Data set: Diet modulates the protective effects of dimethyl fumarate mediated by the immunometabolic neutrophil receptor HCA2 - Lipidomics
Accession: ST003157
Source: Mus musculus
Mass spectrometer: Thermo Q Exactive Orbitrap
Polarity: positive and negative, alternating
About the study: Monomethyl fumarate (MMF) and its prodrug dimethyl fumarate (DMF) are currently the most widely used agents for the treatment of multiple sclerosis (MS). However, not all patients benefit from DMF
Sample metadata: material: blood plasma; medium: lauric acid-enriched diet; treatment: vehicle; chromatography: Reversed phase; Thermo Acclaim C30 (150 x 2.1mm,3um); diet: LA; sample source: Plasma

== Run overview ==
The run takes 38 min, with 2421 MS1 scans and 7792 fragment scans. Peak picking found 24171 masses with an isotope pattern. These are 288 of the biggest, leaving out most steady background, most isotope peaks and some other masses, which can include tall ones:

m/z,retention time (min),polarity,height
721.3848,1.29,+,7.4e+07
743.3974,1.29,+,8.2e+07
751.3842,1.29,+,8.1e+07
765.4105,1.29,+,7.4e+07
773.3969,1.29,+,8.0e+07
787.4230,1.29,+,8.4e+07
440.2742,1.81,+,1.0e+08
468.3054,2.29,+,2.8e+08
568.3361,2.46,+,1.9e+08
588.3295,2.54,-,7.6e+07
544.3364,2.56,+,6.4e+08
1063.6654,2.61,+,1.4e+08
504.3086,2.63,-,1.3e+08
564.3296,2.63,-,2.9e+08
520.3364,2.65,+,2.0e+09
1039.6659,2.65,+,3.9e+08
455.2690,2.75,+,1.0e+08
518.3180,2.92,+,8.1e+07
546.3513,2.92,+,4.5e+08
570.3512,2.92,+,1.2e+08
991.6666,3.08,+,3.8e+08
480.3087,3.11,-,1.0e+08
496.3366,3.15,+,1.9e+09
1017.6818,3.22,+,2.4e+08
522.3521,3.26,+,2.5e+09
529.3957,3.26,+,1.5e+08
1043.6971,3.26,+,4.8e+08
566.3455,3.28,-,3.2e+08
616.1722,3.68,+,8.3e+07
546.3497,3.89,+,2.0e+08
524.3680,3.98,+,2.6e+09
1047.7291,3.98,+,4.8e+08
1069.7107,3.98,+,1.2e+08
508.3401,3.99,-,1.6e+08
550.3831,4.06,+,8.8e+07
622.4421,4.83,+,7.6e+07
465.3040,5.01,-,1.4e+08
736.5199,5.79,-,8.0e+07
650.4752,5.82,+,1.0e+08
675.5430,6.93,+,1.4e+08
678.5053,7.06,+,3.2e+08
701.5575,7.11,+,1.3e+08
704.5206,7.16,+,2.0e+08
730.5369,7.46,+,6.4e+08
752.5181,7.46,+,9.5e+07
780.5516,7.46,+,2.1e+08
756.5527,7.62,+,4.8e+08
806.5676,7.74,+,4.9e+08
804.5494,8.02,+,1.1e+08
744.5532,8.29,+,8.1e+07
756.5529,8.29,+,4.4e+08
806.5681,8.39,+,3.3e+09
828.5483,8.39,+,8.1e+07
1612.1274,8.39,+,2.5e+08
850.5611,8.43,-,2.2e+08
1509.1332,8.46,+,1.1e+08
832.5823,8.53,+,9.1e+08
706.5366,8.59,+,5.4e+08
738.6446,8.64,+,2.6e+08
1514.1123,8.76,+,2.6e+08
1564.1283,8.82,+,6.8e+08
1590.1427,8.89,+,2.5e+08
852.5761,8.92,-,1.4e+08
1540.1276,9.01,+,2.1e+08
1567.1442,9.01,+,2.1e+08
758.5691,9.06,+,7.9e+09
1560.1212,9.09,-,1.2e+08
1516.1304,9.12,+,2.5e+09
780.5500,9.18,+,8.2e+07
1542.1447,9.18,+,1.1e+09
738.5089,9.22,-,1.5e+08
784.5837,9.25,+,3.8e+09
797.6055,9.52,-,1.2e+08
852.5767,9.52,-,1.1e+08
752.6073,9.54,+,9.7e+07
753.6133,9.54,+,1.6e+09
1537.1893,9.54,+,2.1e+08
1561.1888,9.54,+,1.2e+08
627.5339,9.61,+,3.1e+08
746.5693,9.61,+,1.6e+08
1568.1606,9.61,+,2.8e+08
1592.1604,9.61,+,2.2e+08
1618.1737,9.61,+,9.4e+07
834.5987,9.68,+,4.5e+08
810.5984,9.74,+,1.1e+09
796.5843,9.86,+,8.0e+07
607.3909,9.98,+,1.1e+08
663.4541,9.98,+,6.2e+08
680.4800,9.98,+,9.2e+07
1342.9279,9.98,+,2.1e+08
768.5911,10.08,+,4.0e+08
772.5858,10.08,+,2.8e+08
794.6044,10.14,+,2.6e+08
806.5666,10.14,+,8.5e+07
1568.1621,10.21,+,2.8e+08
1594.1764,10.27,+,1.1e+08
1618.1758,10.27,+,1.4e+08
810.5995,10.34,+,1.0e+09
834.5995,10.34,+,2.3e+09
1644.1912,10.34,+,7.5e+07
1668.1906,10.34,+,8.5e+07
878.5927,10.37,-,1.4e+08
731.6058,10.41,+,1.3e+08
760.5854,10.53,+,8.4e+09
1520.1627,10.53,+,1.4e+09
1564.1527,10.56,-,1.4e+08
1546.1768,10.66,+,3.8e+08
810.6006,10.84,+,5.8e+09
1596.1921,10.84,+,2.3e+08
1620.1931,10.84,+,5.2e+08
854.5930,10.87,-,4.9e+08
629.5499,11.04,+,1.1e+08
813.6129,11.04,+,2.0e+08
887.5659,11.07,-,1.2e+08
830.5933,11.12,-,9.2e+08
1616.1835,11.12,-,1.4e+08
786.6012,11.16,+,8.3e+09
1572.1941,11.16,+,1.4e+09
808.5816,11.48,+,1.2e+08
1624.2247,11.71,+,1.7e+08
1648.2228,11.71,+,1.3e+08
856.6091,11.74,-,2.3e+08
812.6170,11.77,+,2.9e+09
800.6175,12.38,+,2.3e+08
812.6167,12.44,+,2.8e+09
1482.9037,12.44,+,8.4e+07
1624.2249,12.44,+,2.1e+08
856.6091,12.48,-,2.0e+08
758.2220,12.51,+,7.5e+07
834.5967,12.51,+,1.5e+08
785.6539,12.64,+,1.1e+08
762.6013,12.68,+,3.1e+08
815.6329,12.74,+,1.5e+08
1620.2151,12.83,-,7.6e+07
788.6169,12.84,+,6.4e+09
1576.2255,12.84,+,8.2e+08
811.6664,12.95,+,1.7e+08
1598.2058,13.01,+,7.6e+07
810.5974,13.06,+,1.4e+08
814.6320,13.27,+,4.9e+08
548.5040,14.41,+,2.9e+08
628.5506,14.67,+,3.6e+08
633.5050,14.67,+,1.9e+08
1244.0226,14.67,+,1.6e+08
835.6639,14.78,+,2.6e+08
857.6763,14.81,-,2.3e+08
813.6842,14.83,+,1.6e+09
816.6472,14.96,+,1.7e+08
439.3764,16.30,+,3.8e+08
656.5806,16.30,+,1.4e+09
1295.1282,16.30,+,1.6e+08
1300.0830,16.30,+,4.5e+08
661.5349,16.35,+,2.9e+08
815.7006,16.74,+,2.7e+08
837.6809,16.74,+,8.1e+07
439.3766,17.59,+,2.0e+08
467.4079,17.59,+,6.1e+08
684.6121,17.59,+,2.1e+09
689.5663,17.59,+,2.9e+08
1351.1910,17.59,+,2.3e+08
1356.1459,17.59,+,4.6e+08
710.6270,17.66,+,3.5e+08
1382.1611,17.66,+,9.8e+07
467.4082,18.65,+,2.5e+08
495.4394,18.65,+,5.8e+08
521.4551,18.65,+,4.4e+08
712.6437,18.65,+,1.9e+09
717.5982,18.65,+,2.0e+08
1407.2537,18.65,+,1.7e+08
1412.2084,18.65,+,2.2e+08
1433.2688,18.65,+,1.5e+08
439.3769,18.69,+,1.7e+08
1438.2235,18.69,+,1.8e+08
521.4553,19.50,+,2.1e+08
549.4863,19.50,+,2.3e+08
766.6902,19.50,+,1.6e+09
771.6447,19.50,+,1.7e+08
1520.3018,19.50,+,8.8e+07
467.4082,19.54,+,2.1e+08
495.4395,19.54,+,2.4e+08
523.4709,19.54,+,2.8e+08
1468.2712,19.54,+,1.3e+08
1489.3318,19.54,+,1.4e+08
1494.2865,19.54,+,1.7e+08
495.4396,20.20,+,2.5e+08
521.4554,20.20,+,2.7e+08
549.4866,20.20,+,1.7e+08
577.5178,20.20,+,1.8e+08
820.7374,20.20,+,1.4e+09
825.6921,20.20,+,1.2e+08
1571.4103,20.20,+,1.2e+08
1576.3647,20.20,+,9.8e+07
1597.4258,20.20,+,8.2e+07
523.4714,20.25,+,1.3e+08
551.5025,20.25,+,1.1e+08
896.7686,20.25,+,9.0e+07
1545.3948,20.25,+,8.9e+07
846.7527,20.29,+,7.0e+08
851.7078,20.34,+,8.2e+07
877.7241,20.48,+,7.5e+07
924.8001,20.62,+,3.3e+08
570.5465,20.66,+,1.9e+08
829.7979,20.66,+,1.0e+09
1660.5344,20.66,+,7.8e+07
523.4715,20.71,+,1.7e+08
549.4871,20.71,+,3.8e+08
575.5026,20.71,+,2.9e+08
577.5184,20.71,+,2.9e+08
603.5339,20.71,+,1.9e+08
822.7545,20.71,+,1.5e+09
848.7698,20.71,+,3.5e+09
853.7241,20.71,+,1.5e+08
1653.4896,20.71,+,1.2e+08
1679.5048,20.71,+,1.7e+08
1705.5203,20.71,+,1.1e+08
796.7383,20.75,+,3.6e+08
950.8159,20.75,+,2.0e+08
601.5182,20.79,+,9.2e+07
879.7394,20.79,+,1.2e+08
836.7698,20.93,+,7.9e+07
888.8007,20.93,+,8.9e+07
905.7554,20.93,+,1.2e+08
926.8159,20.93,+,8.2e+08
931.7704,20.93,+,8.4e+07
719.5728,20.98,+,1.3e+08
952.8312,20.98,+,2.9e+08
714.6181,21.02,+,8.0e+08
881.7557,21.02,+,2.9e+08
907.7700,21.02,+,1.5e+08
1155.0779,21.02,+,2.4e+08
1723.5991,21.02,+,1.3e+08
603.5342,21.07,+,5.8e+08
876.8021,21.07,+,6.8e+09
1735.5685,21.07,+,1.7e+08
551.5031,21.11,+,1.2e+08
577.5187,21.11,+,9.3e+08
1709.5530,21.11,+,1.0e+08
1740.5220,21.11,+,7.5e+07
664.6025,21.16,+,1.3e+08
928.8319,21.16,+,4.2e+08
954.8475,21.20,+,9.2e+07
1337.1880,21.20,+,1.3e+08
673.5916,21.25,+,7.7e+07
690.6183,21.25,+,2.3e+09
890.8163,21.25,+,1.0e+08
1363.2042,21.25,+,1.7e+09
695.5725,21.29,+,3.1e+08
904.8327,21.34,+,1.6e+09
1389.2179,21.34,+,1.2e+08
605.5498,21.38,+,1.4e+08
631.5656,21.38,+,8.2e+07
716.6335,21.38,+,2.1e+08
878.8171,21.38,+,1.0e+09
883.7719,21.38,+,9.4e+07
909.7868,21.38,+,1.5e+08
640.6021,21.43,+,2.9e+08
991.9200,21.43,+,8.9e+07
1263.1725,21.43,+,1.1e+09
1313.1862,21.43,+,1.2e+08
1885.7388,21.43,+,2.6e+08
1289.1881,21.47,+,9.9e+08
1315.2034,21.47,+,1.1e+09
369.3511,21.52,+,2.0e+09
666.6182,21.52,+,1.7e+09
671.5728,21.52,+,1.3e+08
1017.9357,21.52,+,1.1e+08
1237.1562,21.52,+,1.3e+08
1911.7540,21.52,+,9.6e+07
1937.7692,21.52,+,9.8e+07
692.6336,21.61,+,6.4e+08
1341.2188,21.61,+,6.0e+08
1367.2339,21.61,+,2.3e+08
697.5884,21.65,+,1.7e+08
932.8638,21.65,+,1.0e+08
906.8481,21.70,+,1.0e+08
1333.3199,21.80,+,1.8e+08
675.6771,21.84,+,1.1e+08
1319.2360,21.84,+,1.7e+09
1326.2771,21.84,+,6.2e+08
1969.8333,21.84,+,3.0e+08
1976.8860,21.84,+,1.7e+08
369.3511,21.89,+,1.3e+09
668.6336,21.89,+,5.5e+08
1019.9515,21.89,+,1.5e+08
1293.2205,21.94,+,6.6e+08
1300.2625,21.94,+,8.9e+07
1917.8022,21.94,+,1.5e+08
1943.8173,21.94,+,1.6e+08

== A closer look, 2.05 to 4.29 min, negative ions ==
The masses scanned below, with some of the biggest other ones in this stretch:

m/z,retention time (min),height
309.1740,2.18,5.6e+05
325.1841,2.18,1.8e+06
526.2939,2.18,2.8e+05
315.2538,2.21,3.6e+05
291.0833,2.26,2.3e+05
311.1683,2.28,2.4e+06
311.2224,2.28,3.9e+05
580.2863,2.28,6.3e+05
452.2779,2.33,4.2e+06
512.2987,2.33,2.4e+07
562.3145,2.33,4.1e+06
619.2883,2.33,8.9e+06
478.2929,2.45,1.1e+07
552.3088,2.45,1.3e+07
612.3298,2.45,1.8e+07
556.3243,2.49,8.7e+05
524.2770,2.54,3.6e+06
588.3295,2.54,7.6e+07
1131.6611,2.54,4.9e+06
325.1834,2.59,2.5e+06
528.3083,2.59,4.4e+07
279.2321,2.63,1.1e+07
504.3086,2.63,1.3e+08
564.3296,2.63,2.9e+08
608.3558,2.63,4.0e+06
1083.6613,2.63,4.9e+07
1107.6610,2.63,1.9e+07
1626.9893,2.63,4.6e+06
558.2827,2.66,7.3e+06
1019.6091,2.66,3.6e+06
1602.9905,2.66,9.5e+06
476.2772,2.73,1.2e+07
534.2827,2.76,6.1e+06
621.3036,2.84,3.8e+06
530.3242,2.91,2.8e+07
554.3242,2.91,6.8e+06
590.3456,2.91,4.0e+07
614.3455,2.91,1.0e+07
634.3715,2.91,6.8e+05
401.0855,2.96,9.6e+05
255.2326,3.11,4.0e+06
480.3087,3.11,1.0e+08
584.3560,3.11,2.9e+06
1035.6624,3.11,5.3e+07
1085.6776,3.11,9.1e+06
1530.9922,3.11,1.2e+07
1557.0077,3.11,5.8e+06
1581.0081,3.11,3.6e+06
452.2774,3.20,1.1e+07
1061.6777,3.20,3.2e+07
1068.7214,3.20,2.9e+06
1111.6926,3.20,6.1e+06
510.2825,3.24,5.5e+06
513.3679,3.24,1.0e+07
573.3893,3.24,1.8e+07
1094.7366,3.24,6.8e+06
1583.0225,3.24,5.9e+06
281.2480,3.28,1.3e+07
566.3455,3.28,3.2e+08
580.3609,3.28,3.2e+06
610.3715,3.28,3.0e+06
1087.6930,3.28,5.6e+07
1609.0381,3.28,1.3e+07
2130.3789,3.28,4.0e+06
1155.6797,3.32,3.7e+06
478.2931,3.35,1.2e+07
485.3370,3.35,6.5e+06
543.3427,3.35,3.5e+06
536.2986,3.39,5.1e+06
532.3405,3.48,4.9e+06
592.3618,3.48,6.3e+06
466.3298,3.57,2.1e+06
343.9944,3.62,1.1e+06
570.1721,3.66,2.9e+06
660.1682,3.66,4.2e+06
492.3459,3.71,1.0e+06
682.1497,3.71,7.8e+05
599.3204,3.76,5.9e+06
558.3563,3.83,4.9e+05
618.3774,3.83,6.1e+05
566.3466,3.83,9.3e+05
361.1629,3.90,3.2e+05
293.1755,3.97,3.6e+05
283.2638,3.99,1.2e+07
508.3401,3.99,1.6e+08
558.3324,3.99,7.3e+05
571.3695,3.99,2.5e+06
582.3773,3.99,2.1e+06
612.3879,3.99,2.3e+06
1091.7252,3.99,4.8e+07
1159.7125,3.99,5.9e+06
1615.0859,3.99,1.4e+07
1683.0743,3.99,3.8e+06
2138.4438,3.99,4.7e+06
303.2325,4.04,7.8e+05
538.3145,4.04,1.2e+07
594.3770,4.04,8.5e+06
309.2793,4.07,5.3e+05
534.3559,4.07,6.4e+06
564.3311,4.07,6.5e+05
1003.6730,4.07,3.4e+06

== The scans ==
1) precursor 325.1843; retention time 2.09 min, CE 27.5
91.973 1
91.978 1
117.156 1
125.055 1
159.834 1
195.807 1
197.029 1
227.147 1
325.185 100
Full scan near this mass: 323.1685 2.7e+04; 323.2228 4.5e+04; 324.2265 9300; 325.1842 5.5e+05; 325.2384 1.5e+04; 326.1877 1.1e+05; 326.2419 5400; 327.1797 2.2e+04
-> Assigned product ions: 227.147 C13H23OS-, 197.029 C9H9O3S-. Ion formula probably C18H29O3S-.

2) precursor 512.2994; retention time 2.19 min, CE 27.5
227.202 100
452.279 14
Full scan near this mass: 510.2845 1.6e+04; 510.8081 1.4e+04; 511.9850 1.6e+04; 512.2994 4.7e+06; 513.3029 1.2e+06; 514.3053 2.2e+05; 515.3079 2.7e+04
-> Fragments: 452.279 C21H43NO7P-, 227.202 C14H27O2-. LPC 14:0, C22H46NO7P, [M+HCOO]-; lysophosphatidylcholine by its class-specific fragments.

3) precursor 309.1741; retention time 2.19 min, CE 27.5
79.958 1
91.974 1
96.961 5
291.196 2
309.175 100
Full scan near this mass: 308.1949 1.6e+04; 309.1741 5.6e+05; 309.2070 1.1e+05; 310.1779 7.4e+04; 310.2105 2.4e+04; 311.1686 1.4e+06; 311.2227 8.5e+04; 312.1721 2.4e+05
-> [M-H]- of C14H30O5S; probably C12-ae1s (tentative), CCCCCCCCCCCCOCCOS(=O)(=O)O or a near isomer. A better scan would help confirm this. Confidence 0.76.

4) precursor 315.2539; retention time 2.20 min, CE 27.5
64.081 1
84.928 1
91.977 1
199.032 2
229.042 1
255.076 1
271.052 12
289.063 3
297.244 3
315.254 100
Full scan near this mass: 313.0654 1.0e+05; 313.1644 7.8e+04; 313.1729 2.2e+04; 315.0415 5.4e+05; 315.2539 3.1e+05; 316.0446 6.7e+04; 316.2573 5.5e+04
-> Likely formula C18H36O4 ([M-H]-, ion C18H35O4-). The spectrum may be mixed.

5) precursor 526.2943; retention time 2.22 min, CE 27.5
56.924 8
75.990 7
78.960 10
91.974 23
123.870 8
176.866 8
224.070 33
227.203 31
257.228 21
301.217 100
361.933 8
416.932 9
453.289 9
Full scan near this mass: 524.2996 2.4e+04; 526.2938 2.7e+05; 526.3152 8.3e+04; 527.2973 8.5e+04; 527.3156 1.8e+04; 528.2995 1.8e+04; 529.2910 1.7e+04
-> Composition C27H45NO7P-; not identified further. Confidence 0.97. Class: Glycerophospholipids. A better scan would help confirm this.

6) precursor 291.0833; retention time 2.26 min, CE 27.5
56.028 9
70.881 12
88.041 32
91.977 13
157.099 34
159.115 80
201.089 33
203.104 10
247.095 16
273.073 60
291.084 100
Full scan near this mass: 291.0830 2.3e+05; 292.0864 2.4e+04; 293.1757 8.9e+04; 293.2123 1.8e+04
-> The precursor loses H2O (water) to 273.073. C10H16N2O8, [M-H]-: EDTA or an isomer (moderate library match). O=C(O)CN(CCN(CC(=O)O)CC(=O)O)CC(=O)O. Belongs to Organic acids and derivatives / Carboxylic acids and derivatives.

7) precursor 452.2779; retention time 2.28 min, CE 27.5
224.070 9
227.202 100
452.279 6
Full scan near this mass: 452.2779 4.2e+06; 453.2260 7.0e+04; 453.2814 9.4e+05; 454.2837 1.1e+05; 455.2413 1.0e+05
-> Elutes with scan 2, whose fragments include this mass, so it may be a piece formed before the scan. Without that clue: Fragments: 227.202 C14H27O2-, 224.070 C7H15NO5P-. Likely formula C21H44NO7P ([M-H]-, ion C21H43NO7P-). Confidence 0.98. Class: Glycerophospholipids.

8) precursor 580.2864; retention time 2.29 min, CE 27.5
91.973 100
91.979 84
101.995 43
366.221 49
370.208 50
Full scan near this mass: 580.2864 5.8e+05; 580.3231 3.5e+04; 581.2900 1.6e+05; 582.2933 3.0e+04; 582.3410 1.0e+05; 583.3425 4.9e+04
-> Comes out with scan 2, and the two masses fit one molecule, C22H46NO7P, as [M+HCOO]- there and [M+HCOO+HCOONa]- here. The ion is then C24H48NNaO11P-.

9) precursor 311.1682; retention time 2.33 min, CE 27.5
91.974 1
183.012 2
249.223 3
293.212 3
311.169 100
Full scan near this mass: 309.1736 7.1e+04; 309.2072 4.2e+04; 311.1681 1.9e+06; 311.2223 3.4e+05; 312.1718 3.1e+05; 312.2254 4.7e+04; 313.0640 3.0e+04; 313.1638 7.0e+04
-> Likely formula C17H28O3S ([M-H]-, ion C17H27O3S-).

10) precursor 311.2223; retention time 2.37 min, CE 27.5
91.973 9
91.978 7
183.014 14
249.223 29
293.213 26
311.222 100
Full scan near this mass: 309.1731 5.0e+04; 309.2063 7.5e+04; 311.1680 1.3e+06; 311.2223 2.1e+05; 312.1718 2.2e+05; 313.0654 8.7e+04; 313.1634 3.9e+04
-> Neutral losses: H2O to 293.213. Fragment formulas: 293.213 C18H29O3-, 249.223 C17H29O-. Tentatively the lipid FA 18:2;O2 (C18H32O4, [M-H]-). Confidence 0.64. The spectrum may be mixed.

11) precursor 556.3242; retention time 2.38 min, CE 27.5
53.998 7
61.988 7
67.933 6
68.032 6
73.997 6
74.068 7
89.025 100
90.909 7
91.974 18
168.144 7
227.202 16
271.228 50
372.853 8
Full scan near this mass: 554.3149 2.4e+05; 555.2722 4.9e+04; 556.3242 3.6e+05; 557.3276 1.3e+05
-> Tentatively the lipid LPC 16:0;O (C24H50NO8P, [M+HCOO]-). A better scan would help confirm this. Confidence 0.74.

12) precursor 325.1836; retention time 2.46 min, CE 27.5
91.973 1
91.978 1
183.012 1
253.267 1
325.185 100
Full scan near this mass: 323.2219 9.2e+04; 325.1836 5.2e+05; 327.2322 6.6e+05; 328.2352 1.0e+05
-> Ion formula probably C18H29O3S-. Confidence 0.51.
Chance of each structure for C18H30O3S [M-H]-:
- 2-dodecylbenzenesulfonic acid, CCCCCCCCCCCCc1ccccc1S(=O)(=O)O 0.26
- none of these 0.74

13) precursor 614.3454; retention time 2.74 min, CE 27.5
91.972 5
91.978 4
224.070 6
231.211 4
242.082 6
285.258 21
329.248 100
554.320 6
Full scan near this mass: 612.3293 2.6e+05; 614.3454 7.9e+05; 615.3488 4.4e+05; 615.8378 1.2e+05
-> Assigned ions: 329.248 C22H33O2-, 285.258 C21H33-, 224.070 C7H15NO5P-. [M+HCOO]- of LPC 22:5, C30H52NO7P. Confidence 0.91.

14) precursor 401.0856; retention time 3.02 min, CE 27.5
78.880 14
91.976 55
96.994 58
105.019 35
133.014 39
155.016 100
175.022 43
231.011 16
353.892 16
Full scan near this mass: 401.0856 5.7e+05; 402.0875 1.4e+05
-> By mass alone: 105.019 C3H5O4-. Ranked ion formulas (unconfirmed): C21H18FO5S-, score 0.22.

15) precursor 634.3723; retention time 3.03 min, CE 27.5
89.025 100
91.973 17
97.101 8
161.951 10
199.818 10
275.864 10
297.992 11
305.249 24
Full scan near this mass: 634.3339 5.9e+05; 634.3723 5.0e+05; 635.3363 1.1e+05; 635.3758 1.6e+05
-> By mass alone: 97.101 C7H13-, 89.025 C3H5O3-. Commonly read as 89.025 (lactate), though other structures fit. The spectrum may be mixed.

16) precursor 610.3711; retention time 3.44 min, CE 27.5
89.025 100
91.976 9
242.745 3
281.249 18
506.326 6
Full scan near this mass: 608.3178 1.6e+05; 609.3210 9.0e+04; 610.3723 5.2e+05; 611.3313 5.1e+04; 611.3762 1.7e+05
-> Composition C29H57NO10P-; not identified further. This ion alone may not settle the call. Confidence 0.92.

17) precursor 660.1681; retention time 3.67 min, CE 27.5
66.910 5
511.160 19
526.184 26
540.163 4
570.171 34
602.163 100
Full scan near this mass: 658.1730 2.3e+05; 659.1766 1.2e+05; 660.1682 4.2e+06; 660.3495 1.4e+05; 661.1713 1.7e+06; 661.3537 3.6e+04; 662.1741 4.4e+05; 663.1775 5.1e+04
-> Ranked ion formulas (unconfirmed): C41H26NO8-, score 0.27.

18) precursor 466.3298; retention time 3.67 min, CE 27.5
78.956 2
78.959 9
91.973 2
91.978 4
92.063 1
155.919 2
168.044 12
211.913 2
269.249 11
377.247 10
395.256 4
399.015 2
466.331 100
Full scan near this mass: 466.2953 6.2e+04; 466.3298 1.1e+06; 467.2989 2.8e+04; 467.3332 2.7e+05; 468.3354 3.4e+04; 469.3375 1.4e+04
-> Likely formula C23H50NO6P ([M-H]-, ion C23H49NO6P-). Confidence 0.90.

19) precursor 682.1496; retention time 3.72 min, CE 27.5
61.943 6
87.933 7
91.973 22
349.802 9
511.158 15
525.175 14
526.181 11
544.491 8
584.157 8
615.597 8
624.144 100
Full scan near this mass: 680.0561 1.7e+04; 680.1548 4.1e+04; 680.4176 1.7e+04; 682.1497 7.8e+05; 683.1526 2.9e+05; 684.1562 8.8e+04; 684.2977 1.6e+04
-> Ranked ion formulas (unconfirmed): C41H26F2NO5S-, score 0.17.

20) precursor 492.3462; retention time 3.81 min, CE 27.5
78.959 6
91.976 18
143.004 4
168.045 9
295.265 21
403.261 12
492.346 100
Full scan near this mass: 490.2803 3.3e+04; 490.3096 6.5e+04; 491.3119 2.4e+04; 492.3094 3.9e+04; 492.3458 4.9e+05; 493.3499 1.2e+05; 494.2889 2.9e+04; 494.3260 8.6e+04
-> Ion formula probably C25H51NO6P-. Confidence 0.64.
Chance of each structure for C25H52NO6P [M-H]-:
- CCCCCCCCC=CCCCCCCCCOCC(O)COP(=O)(O)OCCN(C)C 0.26
- none of these 0.74

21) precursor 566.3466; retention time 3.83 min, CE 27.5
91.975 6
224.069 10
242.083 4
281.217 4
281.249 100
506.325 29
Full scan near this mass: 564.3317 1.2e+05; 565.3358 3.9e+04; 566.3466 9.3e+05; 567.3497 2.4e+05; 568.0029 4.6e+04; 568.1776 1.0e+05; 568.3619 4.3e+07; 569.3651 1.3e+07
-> Level 3: LPC 18:1 | C26H52NO7P | [M+HCOO]-. Double-bond position and branching are not determined.

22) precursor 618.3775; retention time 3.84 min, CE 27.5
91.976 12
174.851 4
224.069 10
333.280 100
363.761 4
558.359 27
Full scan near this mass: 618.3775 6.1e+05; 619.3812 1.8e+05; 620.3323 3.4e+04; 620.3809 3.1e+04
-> Fragments: 558.359 C29H53NO7P-, 333.280 C22H37O2-, 224.069 C7H15NO5P-. lysophosphatidylcholine; LPC 22:3; C30H56NO7P; [M+HCOO]-. The chain is known only by its carbons and double bonds.

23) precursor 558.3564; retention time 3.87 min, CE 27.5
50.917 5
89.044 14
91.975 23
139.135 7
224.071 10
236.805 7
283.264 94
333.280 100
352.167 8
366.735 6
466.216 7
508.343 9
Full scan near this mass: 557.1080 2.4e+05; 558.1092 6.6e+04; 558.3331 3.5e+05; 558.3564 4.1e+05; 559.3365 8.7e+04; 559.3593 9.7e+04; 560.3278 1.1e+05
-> Ion formula probably C29H53NO7P-. This ion alone may not settle the call. Confidence 0.87. The spectrum may be mixed.

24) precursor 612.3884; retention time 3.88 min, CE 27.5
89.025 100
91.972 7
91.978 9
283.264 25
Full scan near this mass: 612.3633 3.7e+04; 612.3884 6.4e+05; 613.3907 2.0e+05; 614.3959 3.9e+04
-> Ion formula probably C29H59NO10P-. This ion alone may not settle the call. Confidence 0.86.

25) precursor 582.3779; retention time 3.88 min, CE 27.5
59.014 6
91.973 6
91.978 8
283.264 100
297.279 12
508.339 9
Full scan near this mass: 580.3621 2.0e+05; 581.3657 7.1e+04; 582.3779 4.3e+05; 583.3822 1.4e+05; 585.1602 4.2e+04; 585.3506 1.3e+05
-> Probably LPC 18:0, C26H54NO7P, as [M+CH3COO]-. Confidence 0.76.

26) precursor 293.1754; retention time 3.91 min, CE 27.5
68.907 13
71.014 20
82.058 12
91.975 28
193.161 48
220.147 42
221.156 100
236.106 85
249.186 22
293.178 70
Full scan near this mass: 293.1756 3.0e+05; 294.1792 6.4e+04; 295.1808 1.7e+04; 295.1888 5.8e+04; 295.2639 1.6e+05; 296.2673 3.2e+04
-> Neutral losses: CO2 to 249.186. [M-H]- of C17H26O4; probably CC(C)(C)C1=CC(O)(CCC(=O)O)C=C(C(C)(C)C)C1=O or a near isomer. Confidence 0.80. Class: Prenol lipids.
Chance of each structure for C17H26O4 [M-H]-:
- CC(C)(C)C1=CC(O)(CCC(=O)O)C=C(C(C)(C)C)C1=O 0.43
- none of these 0.57

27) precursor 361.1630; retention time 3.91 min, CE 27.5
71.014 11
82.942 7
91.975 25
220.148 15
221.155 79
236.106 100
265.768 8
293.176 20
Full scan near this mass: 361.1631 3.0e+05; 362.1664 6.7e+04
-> Appears at about the same time as scan 26, and together they fit one molecule, C17H26O4, as [M-H]- there and [M-H+HCOONa]- here. So this ion is probably C18H26NaO6-.

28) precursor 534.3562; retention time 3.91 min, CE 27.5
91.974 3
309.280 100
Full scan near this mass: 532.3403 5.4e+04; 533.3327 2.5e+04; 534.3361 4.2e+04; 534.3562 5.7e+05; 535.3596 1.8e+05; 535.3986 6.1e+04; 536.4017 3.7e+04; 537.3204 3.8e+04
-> Likely formula C27H54NO7P ([M-H]-, ion C27H53NO7P-). Confidence 0.82.
Chance of each structure for C27H54NO7P [M-H]-:
- CCCCCCCCC=CCCCCCCCCCC(=O)OCC(O)COP(=O)(O)OCCN(C)C (in silico) 0.13
- CC(=CC(=O)OCC(O)COP(=O)(O)OCCN(C)C)CCCC(C)CCCC(C)CCCC(C)C (in silico) 0.04
- none of these 0.83

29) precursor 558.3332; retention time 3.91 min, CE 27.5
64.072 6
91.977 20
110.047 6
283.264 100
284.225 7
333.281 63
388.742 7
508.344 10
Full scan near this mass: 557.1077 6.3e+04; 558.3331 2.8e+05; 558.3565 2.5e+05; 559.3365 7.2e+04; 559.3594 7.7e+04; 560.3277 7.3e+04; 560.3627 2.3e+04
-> Appears at about the same time as scan 25, and together they fit one molecule, C26H54NO7P, as [M+CH3COO]- there and [M+Cl]- here. Probably LPC 18:0, C26H54NO7P, as [M+Cl]-. A better scan would help confirm this. Confidence 0.80.

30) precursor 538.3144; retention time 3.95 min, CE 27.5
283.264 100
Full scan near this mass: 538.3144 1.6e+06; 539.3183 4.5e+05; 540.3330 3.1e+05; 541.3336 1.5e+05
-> Ion formula probably C25H49NO9P-. A better scan would help confirm this. Confidence 0.70.
Chance of each structure for C25H50NO9P [M-H]-:
- CCCCCCCCCCCCCCCCCC(=O)OCC(COP(=O)(O)OCC(N)C(=O)O)OC 0.07
- CCCCCCCCCCCCCCCCCC(=O)OCC(O)COP(=O)(O)OCC(N)C(=O)OC 0.05
- none of these 0.88

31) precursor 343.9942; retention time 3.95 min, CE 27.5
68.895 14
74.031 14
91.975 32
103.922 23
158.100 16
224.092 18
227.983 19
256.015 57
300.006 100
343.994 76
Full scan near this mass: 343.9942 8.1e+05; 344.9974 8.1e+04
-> Neutral losses: CO2 to 300.006.

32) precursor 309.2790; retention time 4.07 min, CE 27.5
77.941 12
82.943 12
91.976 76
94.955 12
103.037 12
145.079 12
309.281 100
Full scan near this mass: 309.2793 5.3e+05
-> Elutes with scan 28, which has this ion among its fragments, so it may be a piece formed before the scan. Without that clue: Ion formula probably C20H37O2-.

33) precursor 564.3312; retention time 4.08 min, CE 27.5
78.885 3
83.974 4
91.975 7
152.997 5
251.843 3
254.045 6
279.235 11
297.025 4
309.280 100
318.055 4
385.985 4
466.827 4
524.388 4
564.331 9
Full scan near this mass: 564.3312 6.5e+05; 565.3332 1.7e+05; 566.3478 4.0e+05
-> Ranked ion formulas (unconfirmed): C27H51NO9P-, score 0.80. Top candidate: [M-H]- of C27H52NO9P. Under C27H51NO9P-: peaks explained: 309.280 C20H37O2-, 279.235 C18H31O2-, 152.997 C3H6O5P-.

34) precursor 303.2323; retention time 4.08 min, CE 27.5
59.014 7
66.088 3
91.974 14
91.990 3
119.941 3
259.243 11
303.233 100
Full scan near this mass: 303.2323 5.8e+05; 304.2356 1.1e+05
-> Neutral losses: CO2 to 259.243. Composition C20H31O2-; not identified further. Confidence 1.00. Class: Fatty Acyls.

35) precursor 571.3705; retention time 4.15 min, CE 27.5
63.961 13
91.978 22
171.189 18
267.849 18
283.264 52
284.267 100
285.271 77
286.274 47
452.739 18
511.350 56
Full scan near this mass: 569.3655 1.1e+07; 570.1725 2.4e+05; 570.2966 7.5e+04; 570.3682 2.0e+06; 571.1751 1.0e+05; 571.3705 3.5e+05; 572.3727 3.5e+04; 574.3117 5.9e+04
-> Neutral losses: C2H4O2 to 511.350. By mass alone: 171.189 C10H23N2-.

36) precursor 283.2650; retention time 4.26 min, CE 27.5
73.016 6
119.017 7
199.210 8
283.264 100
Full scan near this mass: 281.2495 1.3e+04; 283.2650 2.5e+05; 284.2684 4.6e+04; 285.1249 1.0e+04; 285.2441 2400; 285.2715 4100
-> This mass peaks at the same time as that of scan 30, which has this ion among its fragments, so it may be a piece formed before the scan. Going by this scan only: Ion formula probably C18H35O2-. Possibly formed in the source.

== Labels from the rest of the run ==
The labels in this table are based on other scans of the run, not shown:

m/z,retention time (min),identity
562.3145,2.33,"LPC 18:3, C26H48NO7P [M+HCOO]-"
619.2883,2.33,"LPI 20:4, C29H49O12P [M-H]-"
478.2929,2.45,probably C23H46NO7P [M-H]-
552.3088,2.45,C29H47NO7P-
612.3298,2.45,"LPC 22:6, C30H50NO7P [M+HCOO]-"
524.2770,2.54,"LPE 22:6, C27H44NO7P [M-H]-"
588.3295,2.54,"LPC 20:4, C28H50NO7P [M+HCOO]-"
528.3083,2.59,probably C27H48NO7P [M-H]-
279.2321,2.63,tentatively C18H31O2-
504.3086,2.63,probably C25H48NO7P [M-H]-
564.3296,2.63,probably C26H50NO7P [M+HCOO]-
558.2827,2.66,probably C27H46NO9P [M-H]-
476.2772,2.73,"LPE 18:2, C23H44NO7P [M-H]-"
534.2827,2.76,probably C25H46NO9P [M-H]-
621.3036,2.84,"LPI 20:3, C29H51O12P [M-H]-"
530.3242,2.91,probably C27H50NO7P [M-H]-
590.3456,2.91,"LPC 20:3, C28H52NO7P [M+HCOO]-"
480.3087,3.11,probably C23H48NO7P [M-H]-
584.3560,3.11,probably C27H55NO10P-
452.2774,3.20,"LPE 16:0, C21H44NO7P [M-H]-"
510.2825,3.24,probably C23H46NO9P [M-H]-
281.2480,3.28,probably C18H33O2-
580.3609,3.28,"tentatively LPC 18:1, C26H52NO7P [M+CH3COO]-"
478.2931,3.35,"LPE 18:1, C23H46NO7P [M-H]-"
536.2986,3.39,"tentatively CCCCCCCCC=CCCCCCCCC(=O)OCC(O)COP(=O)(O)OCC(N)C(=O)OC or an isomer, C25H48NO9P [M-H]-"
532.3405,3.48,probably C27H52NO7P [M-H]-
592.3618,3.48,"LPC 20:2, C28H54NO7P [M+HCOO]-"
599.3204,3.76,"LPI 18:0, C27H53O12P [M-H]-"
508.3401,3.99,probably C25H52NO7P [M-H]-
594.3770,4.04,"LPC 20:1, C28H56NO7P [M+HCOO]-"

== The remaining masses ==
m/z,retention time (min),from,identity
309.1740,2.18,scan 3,"likely C12-ae1s (tentative) or an isomer, C14H30O5S [M-H]-, usually a lab contaminant"
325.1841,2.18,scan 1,tentatively C18H29O3S-
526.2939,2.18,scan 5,probably C27H45NO7P-
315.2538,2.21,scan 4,probably C18H36O4 [M-H]- (the spectrum may be mixed)
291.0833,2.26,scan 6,"tentatively EDTA or an isomer, C10H16N2O8 [M-H]-, usually a lab contaminant"
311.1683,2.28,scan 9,probably C17H28O3S [M-H]-
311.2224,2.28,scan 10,"tentatively FA 18:2;O2, C18H32O4 [M-H]- (the spectrum may be mixed)"
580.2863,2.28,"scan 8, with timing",probably [M+HCOO+HCOONa]- of the molecule that gives 512.2987 (LPC 14:0)
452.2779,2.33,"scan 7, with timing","C21H43NO7P-, probably an in-source fragment of the molecule that gives 512.2987 (LPC 14:0)"
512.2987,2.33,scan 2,"LPC 14:0, C22H46NO7P [M+HCOO]-"
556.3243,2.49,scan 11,"tentatively LPC 16:0;O, C24H50NO8P [M+HCOO]-"
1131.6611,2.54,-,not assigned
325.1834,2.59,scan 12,tentatively C18H29O3S-
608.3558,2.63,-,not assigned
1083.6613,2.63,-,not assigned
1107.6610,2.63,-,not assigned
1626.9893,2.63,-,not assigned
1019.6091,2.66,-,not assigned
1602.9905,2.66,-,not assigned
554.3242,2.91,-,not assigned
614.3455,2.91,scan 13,"LPC 22:5, C30H52NO7P [M+HCOO]-"
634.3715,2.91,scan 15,not assigned
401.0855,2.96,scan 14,not assigned
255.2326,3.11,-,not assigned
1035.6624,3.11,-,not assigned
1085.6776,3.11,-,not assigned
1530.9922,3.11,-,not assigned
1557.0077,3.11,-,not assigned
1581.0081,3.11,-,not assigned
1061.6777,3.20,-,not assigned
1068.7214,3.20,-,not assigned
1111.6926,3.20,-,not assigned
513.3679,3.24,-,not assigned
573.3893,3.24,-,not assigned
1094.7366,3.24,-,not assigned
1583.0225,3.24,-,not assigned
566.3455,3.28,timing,probably [M+HCOO]- of the molecule that gives 580.3609 (tentatively LPC 18:1)
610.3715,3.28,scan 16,probably C29H57NO10P-
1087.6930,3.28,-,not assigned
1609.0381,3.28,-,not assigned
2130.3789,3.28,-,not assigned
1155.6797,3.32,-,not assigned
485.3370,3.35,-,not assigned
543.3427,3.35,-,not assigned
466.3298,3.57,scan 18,probably C23H50NO6P [M-H]-
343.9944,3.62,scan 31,not assigned
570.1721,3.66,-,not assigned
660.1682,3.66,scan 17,not assigned
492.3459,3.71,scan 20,tentatively C25H51NO6P-
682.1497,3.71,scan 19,not assigned
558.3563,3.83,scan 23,tentatively C29H53NO7P- (the spectrum may be mixed)
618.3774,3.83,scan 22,"LPC 22:3, C30H56NO7P [M+HCOO]-"
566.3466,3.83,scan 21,"LPC 18:1, C26H52NO7P [M+HCOO]-"
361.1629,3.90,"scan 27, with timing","probably [M-H+HCOONa]- of the molecule that gives 293.1755 (likely CC(C)(C)C1=CC(O)(CCC(=O)O)C=C(C(C)(C)C)C1=O or an isomer), usually a lab contaminant"
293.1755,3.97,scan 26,"likely CC(C)(C)C1=CC(O)(CCC(=O)O)C=C(C(C)(C)C)C1=O or an isomer, C17H26O4 [M-H]-, usually a lab contaminant"
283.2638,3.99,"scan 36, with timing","C18H35O2-, probably an in-source fragment of the molecule that gives 538.3145 (tentatively C25H49NO9P-)"
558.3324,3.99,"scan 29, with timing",probably [M+Cl]- of the molecule that gives 582.3773 (likely LPC 18:0)
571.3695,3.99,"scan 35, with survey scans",probably an isotope peak of 568.3615
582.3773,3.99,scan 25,"likely LPC 18:0, C26H54NO7P [M+CH3COO]-"
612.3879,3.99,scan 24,tentatively C29H59NO10P-
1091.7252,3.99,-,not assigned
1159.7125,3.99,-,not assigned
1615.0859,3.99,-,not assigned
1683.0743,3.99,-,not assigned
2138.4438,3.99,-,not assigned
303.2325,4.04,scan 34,C20H31O2-
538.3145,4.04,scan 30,tentatively C25H49NO9P-
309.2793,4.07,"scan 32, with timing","C20H37O2-, probably an in-source fragment of the molecule that gives 534.3559 (C27H54NO7P)"
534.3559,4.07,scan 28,probably C27H54NO7P [M-H]-
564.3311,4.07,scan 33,not assigned
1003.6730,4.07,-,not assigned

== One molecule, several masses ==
- At 2.33 min, 3 masses probably come from one molecule, LPC 14:0 (C22H46NO7P): 512.2987 [M+HCOO]-, 580.2863 [M+HCOO+HCOONa]- and 452.2779 fragment.
- At 3.28 min, 2 masses probably come from one molecule, tentatively LPC 18:1 (C26H52NO7P): 580.3609 [M+CH3COO]- and 566.3455 [M+HCOO]-.
- At 3.97 min, 2 masses probably come from one molecule, likely CC(C)(C)C1=CC(O)(CCC(=O)O)C=C(C(C)(C)C)C1=O or an isomer (C17H26O4), usually a lab contaminant: 293.1755 [M-H]- and 361.1629 [M-H+HCOONa]-.
- At 3.99 min, 2 masses probably come from one molecule, likely LPC 18:0 (C26H54NO7P): 582.3773 [M+CH3COO]- and 558.3324 [M+Cl]-.
- At 4.07 min, 2 masses probably come from one molecule, C27H54NO7P: 534.3559 [M-H]- and 309.2793 fragment.